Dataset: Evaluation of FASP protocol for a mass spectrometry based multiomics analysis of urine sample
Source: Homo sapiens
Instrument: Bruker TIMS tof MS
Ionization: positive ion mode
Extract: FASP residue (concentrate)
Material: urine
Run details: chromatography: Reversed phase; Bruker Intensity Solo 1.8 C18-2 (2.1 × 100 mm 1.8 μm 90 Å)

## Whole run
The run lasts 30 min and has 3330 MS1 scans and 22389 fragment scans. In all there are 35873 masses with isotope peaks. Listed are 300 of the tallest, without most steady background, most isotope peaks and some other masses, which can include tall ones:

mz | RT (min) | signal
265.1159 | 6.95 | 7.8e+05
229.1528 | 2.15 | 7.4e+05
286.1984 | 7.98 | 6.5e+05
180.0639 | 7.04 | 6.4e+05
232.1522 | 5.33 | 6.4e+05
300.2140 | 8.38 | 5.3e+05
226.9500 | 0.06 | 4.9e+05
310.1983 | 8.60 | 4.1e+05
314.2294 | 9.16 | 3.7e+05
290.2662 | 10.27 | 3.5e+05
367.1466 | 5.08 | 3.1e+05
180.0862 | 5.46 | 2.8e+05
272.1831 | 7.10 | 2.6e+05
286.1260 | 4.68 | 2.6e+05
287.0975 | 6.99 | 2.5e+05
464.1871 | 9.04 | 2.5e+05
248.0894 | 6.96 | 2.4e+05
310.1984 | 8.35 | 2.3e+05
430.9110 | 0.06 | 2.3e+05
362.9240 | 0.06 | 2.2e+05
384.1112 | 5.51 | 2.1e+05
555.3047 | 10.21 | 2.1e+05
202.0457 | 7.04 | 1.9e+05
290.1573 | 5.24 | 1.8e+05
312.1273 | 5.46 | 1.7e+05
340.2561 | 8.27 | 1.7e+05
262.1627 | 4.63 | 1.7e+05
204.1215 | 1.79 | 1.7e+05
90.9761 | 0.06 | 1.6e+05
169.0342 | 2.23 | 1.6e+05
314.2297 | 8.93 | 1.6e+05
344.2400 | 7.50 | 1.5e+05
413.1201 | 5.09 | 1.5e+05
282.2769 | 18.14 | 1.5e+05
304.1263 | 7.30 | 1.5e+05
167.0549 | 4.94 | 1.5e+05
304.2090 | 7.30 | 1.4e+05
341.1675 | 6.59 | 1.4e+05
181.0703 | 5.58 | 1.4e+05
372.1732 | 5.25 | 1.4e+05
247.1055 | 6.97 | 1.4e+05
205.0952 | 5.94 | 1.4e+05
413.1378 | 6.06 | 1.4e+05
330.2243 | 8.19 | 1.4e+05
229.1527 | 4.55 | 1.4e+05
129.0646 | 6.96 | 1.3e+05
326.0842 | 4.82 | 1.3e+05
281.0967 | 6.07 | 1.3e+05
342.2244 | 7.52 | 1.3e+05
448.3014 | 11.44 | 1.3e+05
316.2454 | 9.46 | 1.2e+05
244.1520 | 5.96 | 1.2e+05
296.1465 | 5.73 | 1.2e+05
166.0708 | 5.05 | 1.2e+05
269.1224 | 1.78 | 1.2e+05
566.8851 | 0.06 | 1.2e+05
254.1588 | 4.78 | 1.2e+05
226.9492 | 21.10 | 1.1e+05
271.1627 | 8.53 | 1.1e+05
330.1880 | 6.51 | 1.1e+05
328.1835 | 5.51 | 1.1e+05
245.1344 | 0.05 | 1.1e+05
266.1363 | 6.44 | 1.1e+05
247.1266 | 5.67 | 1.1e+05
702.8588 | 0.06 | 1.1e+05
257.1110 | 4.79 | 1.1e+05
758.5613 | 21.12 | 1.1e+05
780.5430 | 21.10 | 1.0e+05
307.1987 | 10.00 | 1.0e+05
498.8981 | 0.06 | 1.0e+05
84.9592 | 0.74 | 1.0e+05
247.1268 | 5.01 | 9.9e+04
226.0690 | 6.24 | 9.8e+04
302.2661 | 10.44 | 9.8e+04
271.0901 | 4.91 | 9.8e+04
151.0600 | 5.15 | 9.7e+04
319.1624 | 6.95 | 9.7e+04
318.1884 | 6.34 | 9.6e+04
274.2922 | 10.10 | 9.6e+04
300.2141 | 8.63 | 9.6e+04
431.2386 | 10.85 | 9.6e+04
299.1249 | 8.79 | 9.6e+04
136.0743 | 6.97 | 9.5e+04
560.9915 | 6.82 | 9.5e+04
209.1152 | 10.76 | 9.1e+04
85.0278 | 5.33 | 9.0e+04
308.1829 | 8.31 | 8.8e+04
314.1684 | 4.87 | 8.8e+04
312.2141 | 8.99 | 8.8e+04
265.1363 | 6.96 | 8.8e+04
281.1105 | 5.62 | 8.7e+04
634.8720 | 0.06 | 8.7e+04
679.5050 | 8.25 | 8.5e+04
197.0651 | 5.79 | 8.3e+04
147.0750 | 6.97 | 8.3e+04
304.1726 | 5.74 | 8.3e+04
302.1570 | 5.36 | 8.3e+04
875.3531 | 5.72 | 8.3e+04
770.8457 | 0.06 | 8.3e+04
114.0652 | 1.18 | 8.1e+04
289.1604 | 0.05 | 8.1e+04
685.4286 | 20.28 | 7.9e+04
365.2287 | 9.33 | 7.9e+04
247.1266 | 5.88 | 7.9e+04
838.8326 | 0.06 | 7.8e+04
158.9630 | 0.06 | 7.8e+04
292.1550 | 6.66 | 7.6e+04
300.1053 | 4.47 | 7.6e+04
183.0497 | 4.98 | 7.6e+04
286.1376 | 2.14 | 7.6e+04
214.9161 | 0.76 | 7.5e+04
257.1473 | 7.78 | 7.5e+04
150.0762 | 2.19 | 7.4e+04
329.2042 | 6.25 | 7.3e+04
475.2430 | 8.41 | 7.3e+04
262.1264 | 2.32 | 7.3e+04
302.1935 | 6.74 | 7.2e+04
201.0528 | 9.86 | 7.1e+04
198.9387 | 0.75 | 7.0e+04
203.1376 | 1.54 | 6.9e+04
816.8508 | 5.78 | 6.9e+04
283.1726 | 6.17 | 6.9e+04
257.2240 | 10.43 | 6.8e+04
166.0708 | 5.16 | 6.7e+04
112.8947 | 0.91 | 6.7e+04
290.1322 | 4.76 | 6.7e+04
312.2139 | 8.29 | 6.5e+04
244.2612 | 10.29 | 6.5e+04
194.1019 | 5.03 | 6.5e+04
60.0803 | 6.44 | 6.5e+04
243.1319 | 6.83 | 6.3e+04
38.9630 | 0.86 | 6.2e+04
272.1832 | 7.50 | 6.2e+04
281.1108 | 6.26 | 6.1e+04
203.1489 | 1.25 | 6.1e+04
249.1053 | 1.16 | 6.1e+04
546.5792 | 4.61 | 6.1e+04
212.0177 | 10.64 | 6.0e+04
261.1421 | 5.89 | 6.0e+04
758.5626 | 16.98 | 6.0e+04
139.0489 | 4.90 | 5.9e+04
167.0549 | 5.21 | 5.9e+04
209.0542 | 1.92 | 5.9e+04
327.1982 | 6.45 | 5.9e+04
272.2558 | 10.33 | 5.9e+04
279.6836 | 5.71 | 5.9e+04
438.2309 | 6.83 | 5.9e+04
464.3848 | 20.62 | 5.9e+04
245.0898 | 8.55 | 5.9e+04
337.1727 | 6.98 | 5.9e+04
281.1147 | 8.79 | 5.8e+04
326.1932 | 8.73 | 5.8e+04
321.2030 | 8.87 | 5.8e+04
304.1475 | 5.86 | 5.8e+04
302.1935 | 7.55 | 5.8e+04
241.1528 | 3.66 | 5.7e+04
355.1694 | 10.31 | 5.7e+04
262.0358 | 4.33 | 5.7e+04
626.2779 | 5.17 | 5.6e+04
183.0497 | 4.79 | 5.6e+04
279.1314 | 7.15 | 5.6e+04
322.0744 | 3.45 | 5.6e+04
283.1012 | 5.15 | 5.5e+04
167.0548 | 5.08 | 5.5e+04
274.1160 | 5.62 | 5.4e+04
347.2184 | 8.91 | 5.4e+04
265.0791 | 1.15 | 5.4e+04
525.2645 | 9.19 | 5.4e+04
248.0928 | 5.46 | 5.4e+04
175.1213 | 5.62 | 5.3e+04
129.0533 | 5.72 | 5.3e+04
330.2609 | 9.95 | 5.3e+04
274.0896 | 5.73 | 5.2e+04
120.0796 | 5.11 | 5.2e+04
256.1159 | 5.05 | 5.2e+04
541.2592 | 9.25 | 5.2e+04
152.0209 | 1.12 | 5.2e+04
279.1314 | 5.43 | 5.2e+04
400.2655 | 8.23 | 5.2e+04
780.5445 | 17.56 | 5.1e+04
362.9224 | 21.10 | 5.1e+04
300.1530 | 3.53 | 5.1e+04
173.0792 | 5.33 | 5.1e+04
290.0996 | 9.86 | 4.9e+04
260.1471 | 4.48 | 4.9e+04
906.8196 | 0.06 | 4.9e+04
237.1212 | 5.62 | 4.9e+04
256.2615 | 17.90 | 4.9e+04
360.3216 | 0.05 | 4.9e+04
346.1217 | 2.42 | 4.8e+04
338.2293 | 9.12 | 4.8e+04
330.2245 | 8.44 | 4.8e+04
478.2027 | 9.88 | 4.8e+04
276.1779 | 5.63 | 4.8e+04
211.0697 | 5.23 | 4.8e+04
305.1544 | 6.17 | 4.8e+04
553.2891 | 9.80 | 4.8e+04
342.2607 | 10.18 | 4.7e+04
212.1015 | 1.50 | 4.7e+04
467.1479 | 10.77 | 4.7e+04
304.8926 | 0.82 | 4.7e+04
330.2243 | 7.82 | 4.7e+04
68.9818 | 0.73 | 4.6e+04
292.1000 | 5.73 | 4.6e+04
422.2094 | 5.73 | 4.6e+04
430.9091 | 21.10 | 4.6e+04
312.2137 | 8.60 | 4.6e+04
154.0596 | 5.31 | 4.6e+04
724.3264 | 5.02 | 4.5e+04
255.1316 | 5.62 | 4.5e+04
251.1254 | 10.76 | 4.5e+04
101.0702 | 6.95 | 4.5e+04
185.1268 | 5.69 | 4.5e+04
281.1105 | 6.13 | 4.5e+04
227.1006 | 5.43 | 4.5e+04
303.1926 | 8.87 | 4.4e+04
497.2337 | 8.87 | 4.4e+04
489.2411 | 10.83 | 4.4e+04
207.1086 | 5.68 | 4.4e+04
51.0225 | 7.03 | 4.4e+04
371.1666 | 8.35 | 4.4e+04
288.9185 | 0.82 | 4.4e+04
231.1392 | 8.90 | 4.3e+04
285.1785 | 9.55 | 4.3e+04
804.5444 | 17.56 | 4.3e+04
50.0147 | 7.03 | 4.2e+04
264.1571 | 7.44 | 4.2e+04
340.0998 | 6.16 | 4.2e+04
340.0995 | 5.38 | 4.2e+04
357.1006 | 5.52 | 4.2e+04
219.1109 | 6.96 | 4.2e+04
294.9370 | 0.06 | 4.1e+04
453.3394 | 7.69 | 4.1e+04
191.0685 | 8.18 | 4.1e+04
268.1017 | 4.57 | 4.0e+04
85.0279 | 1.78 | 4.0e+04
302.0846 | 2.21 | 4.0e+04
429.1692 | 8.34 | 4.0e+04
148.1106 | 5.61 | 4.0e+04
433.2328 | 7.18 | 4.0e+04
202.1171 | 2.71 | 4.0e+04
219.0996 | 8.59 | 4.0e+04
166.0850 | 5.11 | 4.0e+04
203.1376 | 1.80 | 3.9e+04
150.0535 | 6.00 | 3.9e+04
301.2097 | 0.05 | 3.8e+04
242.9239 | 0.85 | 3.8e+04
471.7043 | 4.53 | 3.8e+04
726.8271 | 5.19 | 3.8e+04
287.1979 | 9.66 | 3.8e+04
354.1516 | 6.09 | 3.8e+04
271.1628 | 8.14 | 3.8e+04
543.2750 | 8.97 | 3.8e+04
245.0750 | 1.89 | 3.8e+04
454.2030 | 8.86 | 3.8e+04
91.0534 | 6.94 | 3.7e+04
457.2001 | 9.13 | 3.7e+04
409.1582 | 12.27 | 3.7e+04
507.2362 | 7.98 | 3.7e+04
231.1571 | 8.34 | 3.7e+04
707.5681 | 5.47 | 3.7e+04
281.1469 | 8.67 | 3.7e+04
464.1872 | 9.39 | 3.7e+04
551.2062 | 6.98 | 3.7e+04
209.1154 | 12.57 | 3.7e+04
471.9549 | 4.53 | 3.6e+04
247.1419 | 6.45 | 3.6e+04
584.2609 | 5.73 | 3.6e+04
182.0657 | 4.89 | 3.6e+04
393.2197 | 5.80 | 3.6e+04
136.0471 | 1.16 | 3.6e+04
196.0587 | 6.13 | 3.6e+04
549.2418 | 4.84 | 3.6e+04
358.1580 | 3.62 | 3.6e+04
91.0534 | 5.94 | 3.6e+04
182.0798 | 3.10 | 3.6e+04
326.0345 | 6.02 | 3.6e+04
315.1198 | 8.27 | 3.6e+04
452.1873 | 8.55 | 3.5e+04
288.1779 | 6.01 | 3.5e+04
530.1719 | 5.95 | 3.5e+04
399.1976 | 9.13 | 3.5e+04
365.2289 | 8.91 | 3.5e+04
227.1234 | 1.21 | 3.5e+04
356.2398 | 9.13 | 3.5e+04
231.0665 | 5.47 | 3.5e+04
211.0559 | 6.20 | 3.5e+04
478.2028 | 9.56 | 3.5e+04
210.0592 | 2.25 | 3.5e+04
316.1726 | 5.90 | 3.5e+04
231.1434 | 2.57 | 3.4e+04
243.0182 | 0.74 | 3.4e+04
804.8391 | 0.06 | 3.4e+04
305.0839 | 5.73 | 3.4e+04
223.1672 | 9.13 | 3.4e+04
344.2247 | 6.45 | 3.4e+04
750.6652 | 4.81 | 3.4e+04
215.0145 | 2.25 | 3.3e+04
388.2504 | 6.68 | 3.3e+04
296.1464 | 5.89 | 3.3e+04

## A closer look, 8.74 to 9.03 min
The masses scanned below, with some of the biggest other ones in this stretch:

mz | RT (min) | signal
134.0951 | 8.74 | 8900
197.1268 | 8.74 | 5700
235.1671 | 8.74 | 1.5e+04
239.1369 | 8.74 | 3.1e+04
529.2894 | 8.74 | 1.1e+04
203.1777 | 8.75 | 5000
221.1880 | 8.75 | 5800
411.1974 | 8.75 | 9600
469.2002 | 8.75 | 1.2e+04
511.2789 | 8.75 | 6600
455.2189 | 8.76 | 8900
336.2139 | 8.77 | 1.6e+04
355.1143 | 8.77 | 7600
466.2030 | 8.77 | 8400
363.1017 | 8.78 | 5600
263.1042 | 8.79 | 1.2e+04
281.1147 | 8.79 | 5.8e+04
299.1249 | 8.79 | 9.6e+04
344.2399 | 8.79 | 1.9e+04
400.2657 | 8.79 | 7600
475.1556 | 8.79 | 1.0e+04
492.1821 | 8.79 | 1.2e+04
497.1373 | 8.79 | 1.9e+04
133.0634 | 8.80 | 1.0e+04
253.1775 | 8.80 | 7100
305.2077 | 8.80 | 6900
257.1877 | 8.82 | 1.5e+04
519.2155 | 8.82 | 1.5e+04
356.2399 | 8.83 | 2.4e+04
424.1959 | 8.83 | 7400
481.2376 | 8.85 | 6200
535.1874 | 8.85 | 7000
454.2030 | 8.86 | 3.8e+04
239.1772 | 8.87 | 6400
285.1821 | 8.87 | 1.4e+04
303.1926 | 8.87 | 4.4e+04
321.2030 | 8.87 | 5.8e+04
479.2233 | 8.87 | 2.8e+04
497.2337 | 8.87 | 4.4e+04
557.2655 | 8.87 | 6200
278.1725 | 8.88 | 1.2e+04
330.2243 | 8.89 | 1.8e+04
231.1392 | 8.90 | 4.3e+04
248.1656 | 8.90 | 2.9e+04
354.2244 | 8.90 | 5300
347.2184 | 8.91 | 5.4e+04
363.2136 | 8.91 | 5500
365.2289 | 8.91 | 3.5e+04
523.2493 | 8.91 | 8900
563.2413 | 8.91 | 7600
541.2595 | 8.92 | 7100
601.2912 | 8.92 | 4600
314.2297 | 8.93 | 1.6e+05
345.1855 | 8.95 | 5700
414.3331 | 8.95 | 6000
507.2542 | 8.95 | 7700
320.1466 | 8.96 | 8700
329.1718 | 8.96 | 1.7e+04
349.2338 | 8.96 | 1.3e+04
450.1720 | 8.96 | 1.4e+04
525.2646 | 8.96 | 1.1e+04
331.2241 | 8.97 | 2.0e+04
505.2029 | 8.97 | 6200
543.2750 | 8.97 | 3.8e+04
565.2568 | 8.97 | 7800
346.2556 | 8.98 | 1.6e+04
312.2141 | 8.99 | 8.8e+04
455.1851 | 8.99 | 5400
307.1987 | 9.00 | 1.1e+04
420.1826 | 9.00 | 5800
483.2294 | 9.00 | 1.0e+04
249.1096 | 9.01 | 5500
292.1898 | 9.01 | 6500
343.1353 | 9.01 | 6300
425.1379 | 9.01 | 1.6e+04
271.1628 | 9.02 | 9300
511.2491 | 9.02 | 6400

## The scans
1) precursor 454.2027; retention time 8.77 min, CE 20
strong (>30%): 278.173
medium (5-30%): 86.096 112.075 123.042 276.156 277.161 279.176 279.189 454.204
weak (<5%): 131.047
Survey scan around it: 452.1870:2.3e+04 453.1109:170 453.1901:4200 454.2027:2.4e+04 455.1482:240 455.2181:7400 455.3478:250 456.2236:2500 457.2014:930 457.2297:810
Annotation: Ion C22H32NO9+, likely [M+H]+ of C22H31NO9; structure open. (p = 0.90).
Annotated peaks:
86.096: C5H12N+
112.075: C6H10NO+
123.042: C7H7O2+
131.047: C9H7O+
278.173: C16H24NO3+ (loss of C6H8O6)
454.204: precursor
Structure candidates for C22H31NO9 [M+H]+, most likely first:
O=C(O)C1OC(Oc2cc(CCCCC(=O)N3CCCCC3)ccc2O)C(O)C(O)C1O (in silico): 8%
O=C(O)C1OC(Oc2ccc(CCCCC(=O)N3CCCCC3)cc2O)C(O)C(O)C1O (in silico): 8%
not listed: 84%

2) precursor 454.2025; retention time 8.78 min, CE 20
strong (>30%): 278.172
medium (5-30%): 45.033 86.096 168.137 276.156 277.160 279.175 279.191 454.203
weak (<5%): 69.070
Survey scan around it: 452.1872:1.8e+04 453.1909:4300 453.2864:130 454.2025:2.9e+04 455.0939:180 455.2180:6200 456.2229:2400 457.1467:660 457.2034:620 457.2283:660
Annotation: Ion C22H32NO9+, likely [M+H]+ of C22H31NO9; structure open. (p = 0.95). Class: Organooxygen compounds.
Annotated peaks:
45.033: C2H5O+
69.070: C5H9+
86.096: C5H12N+
168.137: C10H18NO+
278.172: C16H24NO3+ (loss of C6H8O6)
454.203: precursor
Structure candidates for C22H31NO9 [M+H]+, most likely first:
O=C(O)C1OC(Oc2cc(CCCCC(=O)N3CCCCC3)ccc2O)C(O)C(O)C1O (in silico): 10%
O=C(O)C1OC(Oc2ccc(CCCCC(=O)N3CCCCC3)cc2O)C(O)C(O)C1O (in silico): 7%
not listed: 83%

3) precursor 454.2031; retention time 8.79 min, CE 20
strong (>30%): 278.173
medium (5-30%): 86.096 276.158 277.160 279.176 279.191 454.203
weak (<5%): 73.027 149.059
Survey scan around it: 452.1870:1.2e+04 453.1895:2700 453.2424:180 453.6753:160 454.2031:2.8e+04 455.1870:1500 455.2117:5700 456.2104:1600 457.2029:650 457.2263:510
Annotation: Ion C22H32NO9+, likely [M+H]+ of C22H31NO9; structure open. (p = 0.97).
Annotated peaks:
86.096: C5H12N+
149.059: C9H9O2+
276.158: C16H22NO3+ (loss of C6H10O6)
278.173: C16H24NO3+ (loss of C6H8O6)
454.203: precursor
Structure candidates for C22H31NO9 [M+H]+, most likely first:
O=C(O)C1OC(Oc2cc(CCCCC(=O)N3CCCCC3)ccc2O)C(O)C(O)C1O (in silico): 10%
O=C(O)C1OC(Oc2ccc(CCCCC(=O)N3CCCCC3)cc2O)C(O)C(O)C1O (in silico): 7%
not listed: 83%

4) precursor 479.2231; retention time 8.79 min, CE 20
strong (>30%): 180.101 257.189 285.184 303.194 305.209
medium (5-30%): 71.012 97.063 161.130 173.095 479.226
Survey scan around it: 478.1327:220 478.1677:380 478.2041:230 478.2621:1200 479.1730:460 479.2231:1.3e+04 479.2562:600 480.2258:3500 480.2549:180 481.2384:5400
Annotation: The ion is C25H35O9+. (p = 0.92).
Annotated peaks:
71.012: C3H3O2+
97.063: C6H9O+
173.095: C12H13O+
257.189: C18H25O+
285.184: C19H25O2+ (loss of C6H10O7)
303.194: C19H27O3+ (loss of C6H8O6)
305.209: C19H29O3+ (loss of C6H6O6)
479.226: precursor
Structure candidates for C25H34O9 [M+H]+, most likely first:
4-Hadg, CC12CCC3C(CCC4=C(OC5OC(C(=O)O)C(O)C(O)C5O)C(=O)CCC43C)C1CCC2=O: 25%
not listed: 75%

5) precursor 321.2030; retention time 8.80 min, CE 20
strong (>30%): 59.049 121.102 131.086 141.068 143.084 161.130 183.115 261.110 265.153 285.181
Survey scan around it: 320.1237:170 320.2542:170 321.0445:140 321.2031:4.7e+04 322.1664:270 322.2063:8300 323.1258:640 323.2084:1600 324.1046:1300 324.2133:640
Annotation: Tentative composition C19H29O4+. Much of the strong signal is not assigned to this ion.

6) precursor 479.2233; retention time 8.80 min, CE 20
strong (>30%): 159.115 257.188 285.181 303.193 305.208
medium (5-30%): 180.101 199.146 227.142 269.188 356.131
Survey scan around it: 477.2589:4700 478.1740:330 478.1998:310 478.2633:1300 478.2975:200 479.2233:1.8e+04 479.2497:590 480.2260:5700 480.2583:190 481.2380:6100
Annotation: Tentative composition C25H35O9+. (p = 0.72).
Annotated peaks:
159.115: C12H15+
227.142: C16H19O+
257.188: C18H25O+
269.188: C19H25O+
303.193: C19H27O3+ (loss of C6H8O6)
305.208: C19H29O3+ (loss of C6H6O6)

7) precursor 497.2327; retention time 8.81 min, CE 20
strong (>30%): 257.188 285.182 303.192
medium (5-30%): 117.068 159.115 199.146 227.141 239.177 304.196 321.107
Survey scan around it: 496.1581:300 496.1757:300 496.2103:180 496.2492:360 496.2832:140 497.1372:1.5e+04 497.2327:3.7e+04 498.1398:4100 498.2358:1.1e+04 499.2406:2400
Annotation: Ion C25H37O10+, likely [M+H]+ of C25H36O10; structure open. (p = 0.86).
Annotated peaks:
117.068: C9H9+
159.115: C12H15+
199.146: C15H19+
227.141: C16H19O+
239.177: C18H23+
257.188: C18H25O+
285.182: C19H25O2+
303.192: C19H27O3+ (loss of C6H10O7)

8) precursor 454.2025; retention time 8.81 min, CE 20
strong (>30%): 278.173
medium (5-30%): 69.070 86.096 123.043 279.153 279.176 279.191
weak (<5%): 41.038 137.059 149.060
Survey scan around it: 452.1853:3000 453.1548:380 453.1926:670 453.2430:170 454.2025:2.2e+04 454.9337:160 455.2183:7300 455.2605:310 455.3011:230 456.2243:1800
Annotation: Ion C22H32NO9+, likely [M+H]+ of C22H31NO9; structure open. (p = 0.94). Class: Organooxygen compounds.
Annotated peaks:
41.038: C3H5+
69.070: C5H9+
86.096: C5H12N+
123.043: C7H7O2+
137.059: C8H9O2+
278.173: C16H24NO3+ (loss of C6H8O6)
Structure candidates for C22H31NO9 [M+H]+, most likely first:
O=C(O)C1OC(Oc2cc(CCCCC(=O)N3CCCCC3)ccc2O)C(O)C(O)C1O (in silico): 10%
O=C(O)C1OC(Oc2ccc(CCCCC(=O)N3CCCCC3)cc2O)C(O)C(O)C1O (in silico): 7%
not listed: 83%

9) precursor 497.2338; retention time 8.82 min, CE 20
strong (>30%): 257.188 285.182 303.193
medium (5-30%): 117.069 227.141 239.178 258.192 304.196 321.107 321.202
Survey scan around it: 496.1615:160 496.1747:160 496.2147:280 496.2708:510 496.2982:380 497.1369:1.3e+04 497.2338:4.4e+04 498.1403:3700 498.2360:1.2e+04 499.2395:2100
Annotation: Ion C25H37O10+, likely [M+H]+ of C25H36O10; structure open. (p = 0.85).
Annotated peaks:
117.069: C9H9+
227.141: C16H19O+
239.178: C18H23+
257.188: C18H25O+
285.182: C19H25O2+
303.193: C19H27O3+ (loss of C6H10O7)

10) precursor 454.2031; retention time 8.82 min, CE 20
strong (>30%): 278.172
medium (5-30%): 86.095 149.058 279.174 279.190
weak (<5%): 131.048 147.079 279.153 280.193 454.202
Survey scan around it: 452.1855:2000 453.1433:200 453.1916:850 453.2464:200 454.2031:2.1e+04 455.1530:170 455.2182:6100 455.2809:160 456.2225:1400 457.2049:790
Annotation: Ion C22H32NO9+, likely [M+H]+ of C22H31NO9; structure open.

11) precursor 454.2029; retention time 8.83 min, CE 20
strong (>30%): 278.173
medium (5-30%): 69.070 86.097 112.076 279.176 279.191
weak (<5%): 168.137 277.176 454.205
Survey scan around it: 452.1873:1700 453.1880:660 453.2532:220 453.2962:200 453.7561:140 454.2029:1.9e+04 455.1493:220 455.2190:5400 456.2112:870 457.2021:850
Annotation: Ion C22H32NO9+, likely [M+H]+ of C22H31NO9; structure open. (p = 0.94).
Annotated peaks:
69.070: C5H9+
86.097: C5H12N+
168.137: C10H18NO+
278.173: C16H24NO3+ (loss of C6H8O6)
454.205: precursor
Structure candidates for C22H31NO9 [M+H]+, most likely first:
O=C(O)C1OC(Oc2cc(CCCCC(=O)N3CCCCC3)ccc2O)C(O)C(O)C1O (in silico): 10%
O=C(O)C1OC(Oc2ccc(CCCCC(=O)N3CCCCC3)cc2O)C(O)C(O)C1O (in silico): 7%
not listed: 83%

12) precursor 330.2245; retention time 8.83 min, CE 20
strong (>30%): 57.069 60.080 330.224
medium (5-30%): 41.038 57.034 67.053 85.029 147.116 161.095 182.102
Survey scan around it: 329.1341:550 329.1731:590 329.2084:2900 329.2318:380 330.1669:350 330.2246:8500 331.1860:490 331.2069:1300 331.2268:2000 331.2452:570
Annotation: Tentative composition C17H32NO5+. (p = 0.73).
Annotated peaks:
41.038: C3H5+
57.034: C3H5O+
57.069: C4H9+
60.080: C3H10N+
67.053: C5H7+
85.029: C4H5O2+
147.116: C11H15+
161.095: C11H13O+
182.102: C6H16NO5+ (loss of C11H16)
330.224: precursor

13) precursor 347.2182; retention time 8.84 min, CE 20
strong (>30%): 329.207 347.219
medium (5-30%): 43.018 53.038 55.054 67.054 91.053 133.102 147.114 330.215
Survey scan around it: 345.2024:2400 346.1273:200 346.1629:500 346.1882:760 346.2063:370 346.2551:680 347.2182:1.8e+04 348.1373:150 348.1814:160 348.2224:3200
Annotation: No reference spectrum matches. No formula scored well. Losses from the precursor: H2O to 329.207. Low-mass fragments fit 91.053 C7H7+, 67.054 C5H7+, 55.054 C4H7+, 53.038 C4H5+. Possible markers: 91.053 (benzyl or tropylium).

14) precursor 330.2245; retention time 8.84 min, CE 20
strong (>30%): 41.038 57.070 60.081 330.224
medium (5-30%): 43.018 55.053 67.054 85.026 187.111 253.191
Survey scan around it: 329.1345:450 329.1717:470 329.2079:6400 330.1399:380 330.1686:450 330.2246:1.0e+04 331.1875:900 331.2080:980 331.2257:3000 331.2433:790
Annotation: Tentative composition C17H32NO5+. (p = 0.80).
Annotated peaks:
41.038: C3H5+
43.018: C2H3O+
55.053: C4H7+
57.070: C4H9+
60.081: C3H10N+
67.054: C5H7+
330.224: precursor

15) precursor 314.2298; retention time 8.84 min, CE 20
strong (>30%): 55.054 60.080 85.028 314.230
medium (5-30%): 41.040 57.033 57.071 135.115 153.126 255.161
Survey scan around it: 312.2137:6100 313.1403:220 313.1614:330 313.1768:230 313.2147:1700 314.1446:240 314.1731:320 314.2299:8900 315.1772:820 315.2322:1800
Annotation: The ion is C17H32NO4+. (p = 0.98).
Annotated peaks:
55.054: C4H7+
57.033: C3H5O+
60.080: C3H10N+
85.028: C4H5O2+
135.115: C10H15+ (loss of C7H17NO4)
153.126: C10H17O+ (loss of C7H15NO3)
314.230: precursor

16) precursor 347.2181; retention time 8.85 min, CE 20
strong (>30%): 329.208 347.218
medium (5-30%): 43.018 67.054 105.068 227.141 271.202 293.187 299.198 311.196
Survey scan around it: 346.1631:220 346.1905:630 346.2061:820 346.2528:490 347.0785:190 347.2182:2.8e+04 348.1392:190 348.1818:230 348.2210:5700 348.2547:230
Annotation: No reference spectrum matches. No formula scored well. Losses from the precursor: H2O to 329.208, 3 H2O to 293.187. Low-mass fragments fit 67.054 C5H7+, 43.018 C2H3O+.

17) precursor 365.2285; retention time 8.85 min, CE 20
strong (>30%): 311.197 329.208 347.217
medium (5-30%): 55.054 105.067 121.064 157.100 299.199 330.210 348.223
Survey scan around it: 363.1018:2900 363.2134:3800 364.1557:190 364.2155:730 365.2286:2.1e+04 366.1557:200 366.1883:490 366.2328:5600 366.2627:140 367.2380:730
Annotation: The ion is C21H33O5+. (p = 1.00).
Annotated peaks:
55.054: C4H7+
121.064: C8H9O+
157.100: C12H13+
299.199: C20H27O2+
329.208: C21H29O3+ (loss of 2 H2O)
Structure candidates for C21H32O5 [M+H]+, most likely first:
Tetrahydrocortisone, CC12CCC(O)CC1CCC1C2C(=O)CC2(C)C1CCC2(O)C(=O)CO: 20%
5beta-dihydrocortisol, CC12CCC(=O)CC1CCC1C2C(O)CC2(C)C1CCC2(O)C(=O)CO: 10%
20alpha-Dihydrocortisol, CC12CCC(=O)C=C1CCC1C2C(O)CC2(C)C1CCC2(O)C(O)CO: 5%
18-Hydroxy-11-dehydrotetrahydrocorticosterone, CC12CCC(O)CC1CCC1C2C(=O)CC2(CO)C(C(=O)CO)CCC12: 4%
not listed: 61%

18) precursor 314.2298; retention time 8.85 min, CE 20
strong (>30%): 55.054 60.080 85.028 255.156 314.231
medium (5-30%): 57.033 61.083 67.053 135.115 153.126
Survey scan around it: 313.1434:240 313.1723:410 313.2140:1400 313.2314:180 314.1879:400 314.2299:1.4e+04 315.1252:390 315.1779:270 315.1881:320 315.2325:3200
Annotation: Fragments are those of a acylcarnitine. Mass fits CAR 10:1, C17H31NO4, as [M+H]+.
Annotated peaks:
55.054: C4H7+
57.033: C3H5O+
60.080: C3H10N+
67.053: C5H7+
85.028: C4H5O2+
153.126: C10H17O+ (loss of C7H15NO3)
314.231: precursor

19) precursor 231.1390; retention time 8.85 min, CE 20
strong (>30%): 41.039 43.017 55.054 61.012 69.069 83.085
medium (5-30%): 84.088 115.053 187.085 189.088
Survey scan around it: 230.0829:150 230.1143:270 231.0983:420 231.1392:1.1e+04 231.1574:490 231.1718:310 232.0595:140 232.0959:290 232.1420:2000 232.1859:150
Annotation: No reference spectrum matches. No formula scored well. Low-mass fragments fit 83.085 C6H11+, 69.069 C5H9+, 55.054 C4H7+, 43.017 C2H3O+, 41.039 C3H5+.

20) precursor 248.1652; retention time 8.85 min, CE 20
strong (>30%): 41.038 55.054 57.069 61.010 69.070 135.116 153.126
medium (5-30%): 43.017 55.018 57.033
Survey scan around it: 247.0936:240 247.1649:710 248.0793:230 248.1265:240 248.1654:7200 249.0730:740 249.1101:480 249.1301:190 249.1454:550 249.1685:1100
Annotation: Tentative composition C12H26NO2S+. (p = 0.61).
Annotated peaks:
41.038: C3H5+
43.017: C2H3O+
55.018: C3H3O+
55.054: C4H7+ (loss of C8H19NO2S)
57.033: C3H5O+ (loss of C9H21NOS)
57.069: C4H9+ (loss of C8H17NO2S)
61.010: C2H5S+ (loss of C10H21NO2)
69.070: C5H9+ (loss of C7H17NO2S)
135.116: C10H15+
153.126: C10H17O+

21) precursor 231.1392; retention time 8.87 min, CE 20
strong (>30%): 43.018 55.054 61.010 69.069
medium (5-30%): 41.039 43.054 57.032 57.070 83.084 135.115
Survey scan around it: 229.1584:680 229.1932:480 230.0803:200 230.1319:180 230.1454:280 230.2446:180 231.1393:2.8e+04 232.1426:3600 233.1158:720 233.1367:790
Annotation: The ion is C12H23O2S+. (p = 0.95).
Annotated peaks:
41.039: C3H5+ (loss of C9H18O2S)
43.018: C2H3O+ (loss of C10H20OS)
43.054: C3H7+ (loss of C9H16O2S)
55.054: C4H7+ (loss of C8H16O2S)
57.032: C3H5O+ (loss of C9H18OS)
57.070: C4H9+ (loss of C8H14O2S)
61.010: C2H5S+ (loss of C10H18O2)
69.069: C5H9+ (loss of C7H14O2S)
83.084: C6H11+ (loss of C6H12O2S)
135.115: C10H15+

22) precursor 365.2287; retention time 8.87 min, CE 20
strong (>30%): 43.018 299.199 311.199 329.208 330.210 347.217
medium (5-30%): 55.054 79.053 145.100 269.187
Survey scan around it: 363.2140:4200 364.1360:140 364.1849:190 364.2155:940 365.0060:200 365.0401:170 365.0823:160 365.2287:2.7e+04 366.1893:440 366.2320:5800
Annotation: The ion is C21H33O5+. (p = 0.98).
Annotated peaks:
43.018: C2H3O+
55.054: C4H7+
79.053: C6H7+
145.100: C11H13+
269.187: C19H25O+
299.199: C20H27O2+
329.208: C21H29O3+ (loss of 2 H2O)
Structure candidates for C21H32O5 [M+H]+, most likely first:
20alpha-Dihydrocortisol, CC12CCC(=O)C=C1CCC1C2C(O)CC2(C)C1CCC2(O)C(O)CO: 25%
not listed: 75%

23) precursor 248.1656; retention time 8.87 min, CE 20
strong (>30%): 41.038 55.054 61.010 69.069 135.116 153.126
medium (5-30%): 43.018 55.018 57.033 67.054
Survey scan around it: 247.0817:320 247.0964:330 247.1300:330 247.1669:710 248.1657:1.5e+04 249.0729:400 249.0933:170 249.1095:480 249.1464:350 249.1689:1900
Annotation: Tentative composition C12H26NO2S+. (p = 0.61).
Annotated peaks:
41.038: C3H5+
43.018: C2H3O+
55.018: C3H3O+
55.054: C4H7+ (loss of C8H19NO2S)
57.033: C3H5O+ (loss of C9H21NOS)
61.010: C2H5S+ (loss of C10H21NO2)
67.054: C5H7+
69.069: C5H9+ (loss of C7H17NO2S)
135.116: C10H15+
153.126: C10H17O+

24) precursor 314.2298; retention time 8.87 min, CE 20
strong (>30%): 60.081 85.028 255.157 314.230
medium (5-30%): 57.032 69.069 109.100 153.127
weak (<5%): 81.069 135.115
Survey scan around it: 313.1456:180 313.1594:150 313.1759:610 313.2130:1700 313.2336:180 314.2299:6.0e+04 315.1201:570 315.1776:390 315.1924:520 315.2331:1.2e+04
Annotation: Fragments are those of a acylcarnitine. Mass fits CAR 10:1, C17H31NO4, as [M+H]+.
Annotated peaks:
57.032: C3H5O+
60.081: C3H10N+
69.069: C5H9+
81.069: C6H9+
85.028: C4H5O2+
109.100: C8H13+
135.115: C10H15+ (loss of C7H17NO4)
153.127: C10H17O+ (loss of C7H15NO3)
255.157: C14H23O4+ (loss of C3H9N)
314.230: precursor

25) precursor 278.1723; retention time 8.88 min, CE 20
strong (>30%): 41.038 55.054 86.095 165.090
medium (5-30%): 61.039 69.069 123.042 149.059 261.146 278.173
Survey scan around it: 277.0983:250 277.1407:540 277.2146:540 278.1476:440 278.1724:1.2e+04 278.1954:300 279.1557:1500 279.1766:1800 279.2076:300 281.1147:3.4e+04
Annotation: Appears at about the same time as scan 1, whose fragments include this mass, so it may be a piece broken off in the ion source. Without that clue: The ion is C16H24NO3+. (p = 0.95).
Annotated peaks:
41.038: C3H5+
55.054: C4H7+
69.069: C5H9+
86.095: C5H12N+ (loss of C11H12O3)
149.059: C9H9O2+ (loss of C7H15NO)
165.090: C10H13O2+ (loss of C6H11NO)
278.173: precursor

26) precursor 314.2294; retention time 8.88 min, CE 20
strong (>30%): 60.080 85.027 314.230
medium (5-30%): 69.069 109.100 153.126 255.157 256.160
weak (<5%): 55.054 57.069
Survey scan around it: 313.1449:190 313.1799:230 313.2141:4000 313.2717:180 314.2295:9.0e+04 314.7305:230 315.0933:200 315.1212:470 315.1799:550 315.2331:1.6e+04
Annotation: Lipid: CAR 10:1 (C17H31NO4, [M+H]+).
Annotated peaks:
55.054: C4H7+
57.069: C4H9+
60.080: C3H10N+
69.069: C5H9+
85.027: C4H5O2+
109.100: C8H13+
153.126: C10H17O+ (loss of C7H15NO3)
255.157: C14H23O4+ (loss of C3H9N)
314.230: precursor

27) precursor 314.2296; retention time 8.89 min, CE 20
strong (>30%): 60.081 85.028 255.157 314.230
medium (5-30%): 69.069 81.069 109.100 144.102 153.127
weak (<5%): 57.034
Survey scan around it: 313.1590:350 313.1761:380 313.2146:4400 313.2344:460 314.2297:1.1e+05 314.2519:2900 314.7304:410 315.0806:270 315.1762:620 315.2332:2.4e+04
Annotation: Lipid: CAR 10:1 (C17H31NO4, [M+H]+).
Annotated peaks:
57.034: C3H5O+
60.081: C3H10N+
69.069: C5H9+
81.069: C6H9+
85.028: C4H5O2+
109.100: C8H13+
144.102: C7H14NO2+ (loss of C10H18O2)
153.127: C10H17O+ (loss of C7H15NO3)
255.157: C14H23O4+ (loss of C3H9N)
314.230: precursor

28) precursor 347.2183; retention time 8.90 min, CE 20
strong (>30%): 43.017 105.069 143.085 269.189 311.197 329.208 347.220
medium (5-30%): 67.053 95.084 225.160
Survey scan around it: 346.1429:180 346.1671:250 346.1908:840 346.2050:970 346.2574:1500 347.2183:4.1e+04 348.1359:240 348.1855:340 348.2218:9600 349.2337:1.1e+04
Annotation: The ion is C21H31O4+. (p = 0.99).
Annotated peaks:
43.017: C2H3O+
67.053: C5H7+
105.069: C8H9+
143.085: C11H11+
269.189: C19H25O+ (loss of C2H6O3)
329.208: C21H29O3+ (loss of H2O)
347.220: precursor

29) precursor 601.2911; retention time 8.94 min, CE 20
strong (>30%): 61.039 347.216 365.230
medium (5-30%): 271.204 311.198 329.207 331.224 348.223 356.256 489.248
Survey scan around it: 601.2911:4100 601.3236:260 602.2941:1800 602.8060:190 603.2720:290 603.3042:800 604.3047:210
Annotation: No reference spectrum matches. No formula scored well.

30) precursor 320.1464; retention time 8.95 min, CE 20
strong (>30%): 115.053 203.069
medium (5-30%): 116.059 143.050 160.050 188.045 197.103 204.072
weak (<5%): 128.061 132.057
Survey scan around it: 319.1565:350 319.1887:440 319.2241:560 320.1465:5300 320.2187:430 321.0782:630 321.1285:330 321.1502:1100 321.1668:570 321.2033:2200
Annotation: The ion is C17H22NO5+. (p = 0.91).
Annotated peaks:
115.053: C9H7+
160.050: C10H8O2+•
203.069: C12H11O3+ (loss of C5H11NO2)

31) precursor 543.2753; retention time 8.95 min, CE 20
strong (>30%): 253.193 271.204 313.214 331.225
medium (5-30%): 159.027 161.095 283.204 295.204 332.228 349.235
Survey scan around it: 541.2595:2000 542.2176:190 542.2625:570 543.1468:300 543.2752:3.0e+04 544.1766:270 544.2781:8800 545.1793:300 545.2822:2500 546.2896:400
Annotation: Ion C27H43O11+, likely [M+H]+ of C27H42O11; structure open. (p = 0.90). Class: Steroids and steroid derivatives.
Annotated peaks:
159.027: C6H7O5+
161.095: C11H13O+
253.193: C19H25+
271.204: C19H27O+
283.204: C20H27O+
295.204: C21H27O+
313.214: C21H29O2+
331.225: C21H31O3+
349.235: C21H33O4+ (loss of C6H10O7)
Structure candidates for C27H42O11 [M+H]+, most likely first:
CC12CCC(OC3OC(C(=O)O)C(O)C(O)C3O)CC1CCC1C2C(=O)CC2(C)C1CCC2(O)C(O)CO: 16%
Cortolone-3-glucuronide, CC12CC(OC3OC(C(=O)O)C(O)C(O)C3O)CCC1CCC1C2C(=O)CC2(C)C1CCC2(O)C(O)CO: 7%
CC12CCC(O)CC1CCC1C2C(O)CC2(C)C1CCC2(O)C(=O)COC1OC(C(=O)O)C(O)C(O)C1O: 4%
not listed: 73%

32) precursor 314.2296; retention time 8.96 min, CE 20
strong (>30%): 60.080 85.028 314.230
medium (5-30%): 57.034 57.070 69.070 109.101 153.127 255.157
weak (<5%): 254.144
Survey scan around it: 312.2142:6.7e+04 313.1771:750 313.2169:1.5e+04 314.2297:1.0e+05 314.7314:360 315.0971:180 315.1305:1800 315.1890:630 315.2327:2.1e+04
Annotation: Fragments are those of a acylcarnitine. Mass fits CAR 10:1, C17H31NO4, as [M+H]+.
Annotated peaks:
57.034: C3H5O+
57.070: C4H9+
60.080: C3H10N+
69.070: C5H9+
85.028: C4H5O2+
109.101: C8H13+
153.127: C10H17O+ (loss of C7H15NO3)
255.157: C14H23O4+ (loss of C3H9N)
314.230: precursor

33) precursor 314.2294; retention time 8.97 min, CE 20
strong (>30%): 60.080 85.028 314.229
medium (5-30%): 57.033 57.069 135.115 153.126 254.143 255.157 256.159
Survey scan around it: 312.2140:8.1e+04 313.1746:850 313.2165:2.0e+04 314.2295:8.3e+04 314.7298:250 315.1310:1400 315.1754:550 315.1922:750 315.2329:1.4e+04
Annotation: Level 3: CAR 10:1 | C17H31NO4 | [M+H]+.
Annotated peaks:
57.033: C3H5O+
57.069: C4H9+
60.080: C3H10N+
85.028: C4H5O2+
153.126: C10H17O+ (loss of C7H15NO3)
255.157: C14H23O4+ (loss of C3H9N)
314.229: precursor

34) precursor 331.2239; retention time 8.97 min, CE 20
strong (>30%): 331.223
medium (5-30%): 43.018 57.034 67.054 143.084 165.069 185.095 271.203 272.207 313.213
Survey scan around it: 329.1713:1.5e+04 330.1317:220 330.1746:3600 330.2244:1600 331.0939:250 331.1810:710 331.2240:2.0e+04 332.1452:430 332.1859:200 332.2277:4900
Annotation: Appears at about the same time as scan 31, which has this ion among its fragments, so it may be a piece formed before the scan. From this scan alone: The ion is C21H31O3+. (p = 0.99).
Annotated peaks:
43.018: C2H3O+
57.034: C3H5O+
67.054: C5H7+
143.084: C11H11+ (loss of C10H20O3)
165.069: C13H9+
185.095: C13H13O+ (loss of C8H18O2)
271.203: C19H27O+ (loss of C2H4O2)
313.213: C21H29O2+ (loss of H2O)
331.223: precursor
Structure candidates for C21H30O3 [M+H]+, most likely first:
Trestolone acetate, CC(=O)OC1CCC2C3C(C)CC4=CC(=O)CCC4C3CCC12C: 16%
CC(=O)OC1CCC2(C)C(CCC3C4=CCC(=O)C4(C)CCC32)C1: 7%
CC(=O)OC1CCC2C3CC4C5C(=O)CCC(C)(C3CCC12C)C45: 7%
not listed: 70%

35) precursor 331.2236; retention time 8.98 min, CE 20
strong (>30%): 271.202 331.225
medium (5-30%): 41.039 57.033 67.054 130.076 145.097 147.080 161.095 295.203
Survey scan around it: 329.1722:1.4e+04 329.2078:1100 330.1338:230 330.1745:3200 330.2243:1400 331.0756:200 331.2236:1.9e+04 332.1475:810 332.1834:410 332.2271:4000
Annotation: Comes out with scan 31, whose fragments include this mass, so it may be a piece broken off in the ion source. Going by this scan only: Tentative composition C21H31O3+.

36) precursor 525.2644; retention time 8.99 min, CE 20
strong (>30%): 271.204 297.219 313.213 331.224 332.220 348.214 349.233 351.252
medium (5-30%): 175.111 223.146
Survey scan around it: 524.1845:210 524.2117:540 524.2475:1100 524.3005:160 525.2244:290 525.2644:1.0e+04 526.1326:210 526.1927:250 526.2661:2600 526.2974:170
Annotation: Tentative composition C27H41O10+.

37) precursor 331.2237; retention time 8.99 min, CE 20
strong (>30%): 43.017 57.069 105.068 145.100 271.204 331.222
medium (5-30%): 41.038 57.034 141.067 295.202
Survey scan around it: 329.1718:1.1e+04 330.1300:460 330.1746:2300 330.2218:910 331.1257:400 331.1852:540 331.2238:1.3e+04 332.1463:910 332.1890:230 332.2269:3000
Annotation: Appears at about the same time as scan 31, which has this ion among its fragments, so it may be a piece broken off in the ion source. Without that clue: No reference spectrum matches. No formula scored well. Losses from the precursor: C2H4O2 to 271.204. Low-mass fragments fit 145.100 C11H13+, 57.069 C4H9+, 41.038 C3H5+.

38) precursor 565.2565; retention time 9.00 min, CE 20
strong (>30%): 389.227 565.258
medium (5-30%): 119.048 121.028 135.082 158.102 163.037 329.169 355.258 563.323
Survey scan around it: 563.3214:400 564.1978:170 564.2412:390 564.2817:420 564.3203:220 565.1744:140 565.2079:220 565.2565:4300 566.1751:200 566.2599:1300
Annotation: Appears at about the same time as scan 31, and the two masses fit one molecule, C27H42O11, as [M+H]+ there and [M+Na]+ here. The ion is then C27H42NaO11+.
Annotated peaks:
119.048: C8H7O+
121.028: C7H5O2+
163.037: C9H7O3+
329.169: C18H26NaO4+
355.258: C22H36NaO2+
389.227: C21H34NaO5+ (loss of C6H8O6)
565.258: precursor

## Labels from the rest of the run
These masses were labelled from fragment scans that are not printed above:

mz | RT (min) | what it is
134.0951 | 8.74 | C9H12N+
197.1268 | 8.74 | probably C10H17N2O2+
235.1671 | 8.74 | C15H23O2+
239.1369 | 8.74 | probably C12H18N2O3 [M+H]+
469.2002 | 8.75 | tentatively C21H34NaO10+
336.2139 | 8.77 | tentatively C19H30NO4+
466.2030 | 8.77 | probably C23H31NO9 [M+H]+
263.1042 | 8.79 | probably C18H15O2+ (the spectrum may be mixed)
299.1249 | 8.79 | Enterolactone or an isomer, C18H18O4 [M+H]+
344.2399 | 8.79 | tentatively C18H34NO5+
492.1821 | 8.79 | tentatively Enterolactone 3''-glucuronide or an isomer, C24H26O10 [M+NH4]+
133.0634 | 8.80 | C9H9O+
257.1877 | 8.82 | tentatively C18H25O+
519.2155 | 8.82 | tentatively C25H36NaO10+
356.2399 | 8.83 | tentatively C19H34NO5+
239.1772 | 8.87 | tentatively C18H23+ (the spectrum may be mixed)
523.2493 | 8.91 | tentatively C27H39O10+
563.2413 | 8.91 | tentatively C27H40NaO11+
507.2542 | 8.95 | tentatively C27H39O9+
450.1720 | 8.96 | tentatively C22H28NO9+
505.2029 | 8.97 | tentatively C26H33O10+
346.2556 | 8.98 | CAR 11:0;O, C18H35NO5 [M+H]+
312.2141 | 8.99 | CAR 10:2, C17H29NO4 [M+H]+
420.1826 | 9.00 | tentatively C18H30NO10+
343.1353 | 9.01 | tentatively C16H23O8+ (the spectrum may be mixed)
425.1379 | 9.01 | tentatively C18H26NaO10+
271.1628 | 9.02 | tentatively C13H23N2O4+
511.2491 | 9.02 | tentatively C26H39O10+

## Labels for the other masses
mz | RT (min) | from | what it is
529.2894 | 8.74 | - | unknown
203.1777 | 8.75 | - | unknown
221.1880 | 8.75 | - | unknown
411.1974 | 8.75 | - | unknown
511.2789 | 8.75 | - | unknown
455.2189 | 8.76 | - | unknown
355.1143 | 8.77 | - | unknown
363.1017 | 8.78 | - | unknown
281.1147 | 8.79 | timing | probably [M+H-H2O]+ of the molecule that gives 299.1249 (Enterolactone or an isomer)
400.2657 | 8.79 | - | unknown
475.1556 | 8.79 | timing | probably [M+H]+ of the molecule that gives 492.1821 (tentatively Enterolactone 3''-glucuronide or an isomer)
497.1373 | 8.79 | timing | probably [M+Na]+ of the molecule that gives 492.1821 (tentatively Enterolactone 3''-glucuronide or an isomer)
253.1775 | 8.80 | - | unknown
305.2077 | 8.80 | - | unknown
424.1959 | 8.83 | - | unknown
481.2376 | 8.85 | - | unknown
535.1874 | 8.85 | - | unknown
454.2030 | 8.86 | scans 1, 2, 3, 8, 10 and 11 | probably C22H31NO9 [M+H]+
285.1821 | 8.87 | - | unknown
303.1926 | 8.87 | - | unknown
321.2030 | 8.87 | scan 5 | tentatively C19H29O4+ (the spectrum may be mixed)
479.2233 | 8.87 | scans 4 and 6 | C25H35O9+
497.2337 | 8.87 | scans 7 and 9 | probably C25H36O10 [M+H]+
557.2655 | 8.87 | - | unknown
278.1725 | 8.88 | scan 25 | C16H24NO3+
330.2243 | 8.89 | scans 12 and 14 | tentatively C17H32NO5+
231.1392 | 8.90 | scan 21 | C12H23O2S+
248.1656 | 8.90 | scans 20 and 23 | tentatively C12H26NO2S+
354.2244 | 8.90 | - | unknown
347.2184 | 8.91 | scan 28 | C21H31O4+
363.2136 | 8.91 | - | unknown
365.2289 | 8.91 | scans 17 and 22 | C21H33O5+
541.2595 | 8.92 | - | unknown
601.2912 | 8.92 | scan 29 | unknown
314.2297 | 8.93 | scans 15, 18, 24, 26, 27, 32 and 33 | CAR 10:1, C17H31NO4 [M+H]+
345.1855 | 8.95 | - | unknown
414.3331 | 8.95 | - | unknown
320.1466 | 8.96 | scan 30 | C17H22NO5+
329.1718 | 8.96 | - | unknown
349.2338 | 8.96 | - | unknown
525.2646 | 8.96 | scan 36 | tentatively C27H41O10+
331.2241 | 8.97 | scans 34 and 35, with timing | C21H31O3+, probably an in-source fragment of the molecule that gives 543.2750 (C27H42O11)
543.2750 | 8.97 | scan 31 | probably C27H42O11 [M+H]+
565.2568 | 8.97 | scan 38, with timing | probably [M+Na]+ of the molecule that gives 543.2750 (C27H42O11)
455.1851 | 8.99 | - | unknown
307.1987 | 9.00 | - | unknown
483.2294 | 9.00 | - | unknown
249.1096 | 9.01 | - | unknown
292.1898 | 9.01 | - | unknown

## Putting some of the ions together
- At 8.79 min, 2 masses probably come from one molecule, Enterolactone or an isomer (C18H18O4): 299.1249 [M+H]+ and 281.1147 [M+H-H2O]+.
- At 8.79 min, 3 masses probably come from one molecule, tentatively Enterolactone 3''-glucuronide or an isomer (C24H26O10): 492.1821 [M+NH4]+, 475.1556 [M+H]+ and 497.1373 [M+Na]+.
- At 8.97 min, 3 masses probably come from one molecule, C27H42O11: 543.2750 [M+H]+, 565.2568 [M+Na]+ and 331.2241 fragment.